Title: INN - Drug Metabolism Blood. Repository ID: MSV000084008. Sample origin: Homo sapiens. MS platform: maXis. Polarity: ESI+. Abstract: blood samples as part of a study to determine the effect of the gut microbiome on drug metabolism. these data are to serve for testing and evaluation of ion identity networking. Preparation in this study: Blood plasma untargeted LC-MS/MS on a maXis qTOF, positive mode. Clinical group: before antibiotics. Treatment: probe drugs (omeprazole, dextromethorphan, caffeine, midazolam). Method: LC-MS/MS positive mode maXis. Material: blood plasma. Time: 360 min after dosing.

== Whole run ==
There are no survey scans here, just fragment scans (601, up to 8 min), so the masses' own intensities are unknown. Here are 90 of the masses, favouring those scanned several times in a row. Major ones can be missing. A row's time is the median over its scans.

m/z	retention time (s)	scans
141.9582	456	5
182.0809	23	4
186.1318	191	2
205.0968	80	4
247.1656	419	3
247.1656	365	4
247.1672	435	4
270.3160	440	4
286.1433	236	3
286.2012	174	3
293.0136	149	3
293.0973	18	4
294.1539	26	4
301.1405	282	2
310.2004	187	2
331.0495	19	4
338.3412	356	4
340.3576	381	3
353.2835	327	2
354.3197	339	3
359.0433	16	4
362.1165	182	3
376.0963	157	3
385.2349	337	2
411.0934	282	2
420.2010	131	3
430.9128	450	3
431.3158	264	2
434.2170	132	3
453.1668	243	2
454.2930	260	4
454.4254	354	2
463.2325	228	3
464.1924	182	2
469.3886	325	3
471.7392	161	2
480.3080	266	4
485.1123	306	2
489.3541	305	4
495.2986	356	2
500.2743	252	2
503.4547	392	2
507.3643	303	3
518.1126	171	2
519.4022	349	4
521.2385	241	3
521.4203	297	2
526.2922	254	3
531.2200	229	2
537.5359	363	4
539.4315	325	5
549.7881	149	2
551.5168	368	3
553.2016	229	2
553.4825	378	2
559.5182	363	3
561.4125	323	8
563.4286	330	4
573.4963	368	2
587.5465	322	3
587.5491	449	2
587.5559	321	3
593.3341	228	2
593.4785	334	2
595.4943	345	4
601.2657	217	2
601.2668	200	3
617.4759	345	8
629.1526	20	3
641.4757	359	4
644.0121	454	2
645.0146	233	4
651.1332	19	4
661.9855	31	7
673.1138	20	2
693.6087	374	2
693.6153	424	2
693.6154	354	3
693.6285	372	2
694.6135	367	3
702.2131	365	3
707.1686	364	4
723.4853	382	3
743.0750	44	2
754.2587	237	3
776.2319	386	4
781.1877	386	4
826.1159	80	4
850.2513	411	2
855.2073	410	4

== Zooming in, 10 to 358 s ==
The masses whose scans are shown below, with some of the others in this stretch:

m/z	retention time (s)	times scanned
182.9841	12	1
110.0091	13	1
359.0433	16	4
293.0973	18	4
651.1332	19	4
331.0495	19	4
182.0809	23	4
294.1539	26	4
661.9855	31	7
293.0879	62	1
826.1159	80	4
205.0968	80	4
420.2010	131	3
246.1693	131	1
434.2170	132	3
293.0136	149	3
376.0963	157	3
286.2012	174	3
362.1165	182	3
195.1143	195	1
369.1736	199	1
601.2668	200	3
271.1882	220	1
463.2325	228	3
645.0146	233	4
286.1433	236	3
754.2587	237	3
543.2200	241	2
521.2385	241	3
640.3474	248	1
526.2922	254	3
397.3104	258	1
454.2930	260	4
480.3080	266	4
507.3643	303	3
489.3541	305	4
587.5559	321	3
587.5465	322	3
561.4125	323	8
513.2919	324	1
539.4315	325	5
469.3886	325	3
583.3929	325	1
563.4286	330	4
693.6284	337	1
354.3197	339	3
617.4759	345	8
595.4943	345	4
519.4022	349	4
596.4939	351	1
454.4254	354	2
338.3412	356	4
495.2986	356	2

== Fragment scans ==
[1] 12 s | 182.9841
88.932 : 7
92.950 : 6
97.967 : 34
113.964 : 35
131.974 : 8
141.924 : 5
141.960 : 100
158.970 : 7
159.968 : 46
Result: Likely inorganic or metal-containing ion. Confidence 0.80.

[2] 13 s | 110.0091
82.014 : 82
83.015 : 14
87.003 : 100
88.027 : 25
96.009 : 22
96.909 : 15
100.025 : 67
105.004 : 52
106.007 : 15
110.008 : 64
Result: Mass differences fit CO to 82.014.

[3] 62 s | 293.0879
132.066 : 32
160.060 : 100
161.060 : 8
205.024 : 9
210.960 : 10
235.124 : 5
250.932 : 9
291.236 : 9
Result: Tentative formulas, best first: C12H13N4O5+, score 0.24.

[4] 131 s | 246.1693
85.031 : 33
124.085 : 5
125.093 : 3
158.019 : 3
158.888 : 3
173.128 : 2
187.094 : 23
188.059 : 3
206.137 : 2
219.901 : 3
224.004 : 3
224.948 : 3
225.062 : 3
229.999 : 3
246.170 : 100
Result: Tentative composition C12H24NO4+. This scan alone may not settle the call.

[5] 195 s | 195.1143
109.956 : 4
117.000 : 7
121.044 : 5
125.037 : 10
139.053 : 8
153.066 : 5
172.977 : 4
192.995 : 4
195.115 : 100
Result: Tentative composition C8H20O3P+. This spectrum alone may not be enough to confirm it.

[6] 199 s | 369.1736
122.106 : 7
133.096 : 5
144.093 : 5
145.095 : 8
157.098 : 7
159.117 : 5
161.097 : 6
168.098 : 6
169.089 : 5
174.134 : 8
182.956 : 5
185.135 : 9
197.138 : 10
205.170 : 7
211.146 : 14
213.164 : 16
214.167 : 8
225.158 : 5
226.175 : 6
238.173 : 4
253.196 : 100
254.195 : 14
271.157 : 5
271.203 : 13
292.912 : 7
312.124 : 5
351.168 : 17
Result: [M+H]+ of C19H28O5S; best candidate, uncertain: dehydroepiandrosterone sulfate, CC12CCC3C(CC=C4CC(OS(=O)(=O)O)CCC43C)C1CCC2=O. Confidence 0.66.
Fragment ions: 271.203 = C19H27O+ loss of H2O4S; 253.196 = C16H29S+; 213.164 = C16H21+; 211.146 = C16H19+; 197.138 = C12H21S+; 185.135 = C11H21S+; 161.097 = C11H13O+; 159.117 = C12H15+
Possible structures for C19H28O5S [M+H]+ (probability): dehydroepiandrosterone sulfate, CC12CCC3C(CC=C4CC(OS(=O)(=O)O)CCC43C)C1CCC2=O (66%); CC1CC2C(CC=C3CC(OS(=O)(=O)O)CCC32C)C2CCC(=O)C12 (8%); not listed (26%)

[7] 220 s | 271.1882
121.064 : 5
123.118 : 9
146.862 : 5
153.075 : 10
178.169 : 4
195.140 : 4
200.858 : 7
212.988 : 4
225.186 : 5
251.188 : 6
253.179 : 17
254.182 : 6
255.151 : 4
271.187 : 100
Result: Mass differences fit H2O to 253.179. By mass alone: 123.118 C9H15+.

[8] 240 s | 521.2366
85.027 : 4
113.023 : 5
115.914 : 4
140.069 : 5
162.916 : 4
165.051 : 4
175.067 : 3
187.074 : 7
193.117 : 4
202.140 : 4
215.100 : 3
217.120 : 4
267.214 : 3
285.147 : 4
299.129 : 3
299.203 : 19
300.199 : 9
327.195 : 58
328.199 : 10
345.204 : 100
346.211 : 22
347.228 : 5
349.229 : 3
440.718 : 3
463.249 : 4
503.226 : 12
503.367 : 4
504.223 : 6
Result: Ion C27H37O10+, likely [M+H]+ of C27H36O10; structure open. Confidence 0.83.
Fragment ions: 503.226 = C27H35O9+ loss of H2O; 345.204 = C21H29O4+; 327.195 = C21H27O3+; 299.203 = C20H27O2+; 285.147 = C18H21O3+; 187.074 = C12H11O2+; 113.023 = C5H5O3+
Possible structures for C27H36O10 [M+H]+ (probability): CCCCCc1cc(O)c2c(c1)OC(C)(C)C1CCC(C(=O)OC3OC(C(=O)O)C(O)C(O)C3O)=CC21 (24%); CCCCCc1cc(OC2OC(C(=O)O)C(O)C(O)C2O)c2c(c1)OC(C)(C)C1CCC(C(=O)O)=CC21 (4%); not listed (72%)

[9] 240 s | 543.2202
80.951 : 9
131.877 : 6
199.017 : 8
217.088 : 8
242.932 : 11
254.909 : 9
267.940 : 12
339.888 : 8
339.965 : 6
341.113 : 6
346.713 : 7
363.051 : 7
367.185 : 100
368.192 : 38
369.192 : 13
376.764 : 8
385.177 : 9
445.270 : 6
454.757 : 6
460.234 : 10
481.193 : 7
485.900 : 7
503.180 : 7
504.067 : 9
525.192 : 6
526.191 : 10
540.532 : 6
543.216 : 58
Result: Comes out with scan 8, and together they fit one molecule, C27H36O10, as [M+H]+ there and [M+Na]+ here. So this ion is probably C27H36NaO10+.
Fragment ions: 543.216 = C27H36NaO10+ (precursor); 367.185 = C21H28NaO4+; 217.088 = C13H13O3+

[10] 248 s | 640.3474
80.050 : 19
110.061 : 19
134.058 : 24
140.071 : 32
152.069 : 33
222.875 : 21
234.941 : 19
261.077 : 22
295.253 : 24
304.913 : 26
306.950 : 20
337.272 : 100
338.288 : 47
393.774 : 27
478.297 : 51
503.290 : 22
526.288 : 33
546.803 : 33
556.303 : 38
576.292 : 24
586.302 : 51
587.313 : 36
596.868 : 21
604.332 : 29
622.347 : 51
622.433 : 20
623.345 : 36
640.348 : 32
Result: Mass differences fit C6H10O5 to 478.297. By mass alone: 80.050 C5H6N+. Tentative formulas, best first: C36H50NO9+, score 0.18.

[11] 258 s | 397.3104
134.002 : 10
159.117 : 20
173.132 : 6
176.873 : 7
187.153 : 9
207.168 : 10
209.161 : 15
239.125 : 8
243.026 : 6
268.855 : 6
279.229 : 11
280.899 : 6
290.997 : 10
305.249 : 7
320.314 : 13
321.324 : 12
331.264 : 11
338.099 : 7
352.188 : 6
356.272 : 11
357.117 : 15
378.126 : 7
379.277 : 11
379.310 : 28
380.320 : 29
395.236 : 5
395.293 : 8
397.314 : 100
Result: Tentative composition C27H41O2+. This scan alone may not settle the call.

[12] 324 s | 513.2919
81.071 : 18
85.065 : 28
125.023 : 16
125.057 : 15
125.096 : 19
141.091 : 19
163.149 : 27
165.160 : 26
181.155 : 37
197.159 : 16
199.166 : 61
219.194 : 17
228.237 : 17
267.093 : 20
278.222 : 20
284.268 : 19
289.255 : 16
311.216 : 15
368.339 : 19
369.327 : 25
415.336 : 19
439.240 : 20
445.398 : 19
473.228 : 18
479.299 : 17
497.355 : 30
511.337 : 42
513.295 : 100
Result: Mass differences fit H2S to 479.299. By mass alone: 163.149 C12H19+, 81.071 C6H9+.

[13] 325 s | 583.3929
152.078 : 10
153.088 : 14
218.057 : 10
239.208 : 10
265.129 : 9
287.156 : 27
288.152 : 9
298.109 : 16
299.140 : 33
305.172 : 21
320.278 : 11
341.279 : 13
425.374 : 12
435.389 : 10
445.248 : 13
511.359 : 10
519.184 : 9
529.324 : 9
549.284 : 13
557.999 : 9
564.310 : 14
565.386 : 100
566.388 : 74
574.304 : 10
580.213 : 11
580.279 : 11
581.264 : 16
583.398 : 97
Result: Mass differences fit H2O to 565.386.

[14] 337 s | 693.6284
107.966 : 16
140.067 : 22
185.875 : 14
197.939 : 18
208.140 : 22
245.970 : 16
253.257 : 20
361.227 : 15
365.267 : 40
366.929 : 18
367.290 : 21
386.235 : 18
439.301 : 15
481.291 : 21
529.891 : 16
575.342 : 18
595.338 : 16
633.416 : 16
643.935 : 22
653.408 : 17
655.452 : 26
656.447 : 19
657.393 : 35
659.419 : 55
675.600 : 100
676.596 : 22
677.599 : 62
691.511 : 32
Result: Tentative composition C44H82N2NaO2+. Another ion of the same compound would help confirm this.

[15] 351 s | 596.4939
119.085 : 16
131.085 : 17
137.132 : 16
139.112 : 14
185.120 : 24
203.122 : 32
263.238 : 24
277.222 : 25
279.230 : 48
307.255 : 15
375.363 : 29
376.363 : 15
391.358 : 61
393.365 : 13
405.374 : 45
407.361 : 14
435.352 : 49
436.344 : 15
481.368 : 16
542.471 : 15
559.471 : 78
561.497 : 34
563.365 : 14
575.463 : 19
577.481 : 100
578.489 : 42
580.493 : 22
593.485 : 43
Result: Tentative composition C36H67O6+. What was isolated is the M+1 isotope of that ion. Confidence 0.68.

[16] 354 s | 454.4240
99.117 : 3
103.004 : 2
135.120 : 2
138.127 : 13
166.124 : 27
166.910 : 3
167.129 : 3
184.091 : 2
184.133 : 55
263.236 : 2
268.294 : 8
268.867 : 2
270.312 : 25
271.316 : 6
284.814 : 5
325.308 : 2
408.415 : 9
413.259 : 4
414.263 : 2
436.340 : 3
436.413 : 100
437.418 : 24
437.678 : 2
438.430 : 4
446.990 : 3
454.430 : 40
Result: Tentatively 10-(octadecylamino)-10-oxodecanoic acid, CCCCCCCCCCCCCCCCCCNC(=O)CCCCCCCCC(=O)O or a related isomer (C28H55NO3, [M+H]+). Confidence 0.65.
Fragment ions: 454.430 = C28H56NO3+ (precursor); 436.413 = C28H54NO2+ loss of H2O; 408.415 = C27H54NO+ loss of CH2O2; 184.133 = C10H18NO2+; 166.124 = C10H16NO+; 138.127 = C9H16N+

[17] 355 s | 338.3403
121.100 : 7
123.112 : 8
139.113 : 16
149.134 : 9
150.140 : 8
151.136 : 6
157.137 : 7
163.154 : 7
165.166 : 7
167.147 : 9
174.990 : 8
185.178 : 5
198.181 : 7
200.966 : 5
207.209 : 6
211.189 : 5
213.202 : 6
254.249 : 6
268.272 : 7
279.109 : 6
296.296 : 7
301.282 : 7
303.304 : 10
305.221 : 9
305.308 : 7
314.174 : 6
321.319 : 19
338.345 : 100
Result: Composition C22H44NO+; not identified further. This scan alone may not settle the call.

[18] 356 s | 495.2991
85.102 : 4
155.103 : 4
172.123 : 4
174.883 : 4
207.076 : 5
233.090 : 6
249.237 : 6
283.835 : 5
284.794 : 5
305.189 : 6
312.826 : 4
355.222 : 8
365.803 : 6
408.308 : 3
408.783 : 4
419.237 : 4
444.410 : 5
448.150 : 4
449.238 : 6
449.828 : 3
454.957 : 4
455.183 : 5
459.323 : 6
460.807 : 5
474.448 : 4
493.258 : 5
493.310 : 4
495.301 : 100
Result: Composition C29H45NaO3P+; not identified further. Another ion of the same compound would help confirm this.

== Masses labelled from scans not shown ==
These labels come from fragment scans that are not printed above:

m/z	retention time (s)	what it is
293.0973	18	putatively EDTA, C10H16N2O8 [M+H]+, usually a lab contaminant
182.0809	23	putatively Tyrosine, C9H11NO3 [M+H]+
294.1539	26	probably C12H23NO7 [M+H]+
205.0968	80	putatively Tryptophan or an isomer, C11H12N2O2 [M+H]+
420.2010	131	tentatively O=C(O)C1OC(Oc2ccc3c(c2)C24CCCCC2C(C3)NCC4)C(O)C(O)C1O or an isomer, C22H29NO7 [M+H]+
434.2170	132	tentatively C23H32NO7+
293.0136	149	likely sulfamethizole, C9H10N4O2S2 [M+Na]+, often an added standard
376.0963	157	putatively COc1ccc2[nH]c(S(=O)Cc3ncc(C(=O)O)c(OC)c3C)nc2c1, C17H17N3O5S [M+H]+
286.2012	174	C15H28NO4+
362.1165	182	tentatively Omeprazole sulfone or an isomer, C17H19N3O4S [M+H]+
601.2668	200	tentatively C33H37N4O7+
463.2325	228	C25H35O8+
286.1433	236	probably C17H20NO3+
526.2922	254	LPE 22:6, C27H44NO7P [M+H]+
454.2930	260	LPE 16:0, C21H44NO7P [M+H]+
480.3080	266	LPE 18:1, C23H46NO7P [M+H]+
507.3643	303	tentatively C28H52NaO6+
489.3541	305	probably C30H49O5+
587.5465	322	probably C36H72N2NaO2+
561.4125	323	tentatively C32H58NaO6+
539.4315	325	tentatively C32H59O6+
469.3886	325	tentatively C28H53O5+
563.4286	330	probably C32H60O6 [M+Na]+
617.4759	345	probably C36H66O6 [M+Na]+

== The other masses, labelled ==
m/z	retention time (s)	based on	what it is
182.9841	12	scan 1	probably an inorganic or metal-containing ion
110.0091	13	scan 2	unlabelled
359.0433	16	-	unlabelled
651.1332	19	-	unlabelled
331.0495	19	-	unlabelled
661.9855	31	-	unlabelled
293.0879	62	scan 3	unlabelled
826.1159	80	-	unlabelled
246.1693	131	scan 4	tentatively C12H24NO4+
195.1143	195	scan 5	tentatively C8H20O3P+
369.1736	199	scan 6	tentatively dehydroepiandrosterone sulfate, C19H28O5S [M+H]+
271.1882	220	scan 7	unlabelled
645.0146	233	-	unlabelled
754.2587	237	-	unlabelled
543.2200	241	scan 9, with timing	probably [M+Na]+ of the molecule that gives 521.2385 (C27H36O10)
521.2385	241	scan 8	probably C27H36O10 [M+H]+
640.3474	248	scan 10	unlabelled
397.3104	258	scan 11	tentatively C27H41O2+
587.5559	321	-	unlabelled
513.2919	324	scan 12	unlabelled
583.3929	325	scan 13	unlabelled
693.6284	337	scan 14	tentatively C44H82N2NaO2+
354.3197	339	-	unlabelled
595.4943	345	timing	probably [M+H]+ of the molecule that gives 617.4759 (C36H66O6)
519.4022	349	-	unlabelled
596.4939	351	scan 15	perhaps an isotope peak of C36H67O6+
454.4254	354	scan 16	tentatively 10-(octadecylamino)-10-oxodecanoic acid or an isomer, C28H55NO3 [M+H]+, usually a lab contaminant
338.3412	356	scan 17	probably C22H44NO+
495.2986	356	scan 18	probably C29H45NaO3P+

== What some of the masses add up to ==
- At 241 s, 2 masses probably come from one molecule, C27H36O10: 521.2385 [M+H]+ and 543.2200 [M+Na]+.
- At 345 s, 2 masses probably come from one molecule, C36H66O6: 617.4759 [M+Na]+ and 595.4943 [M+H]+.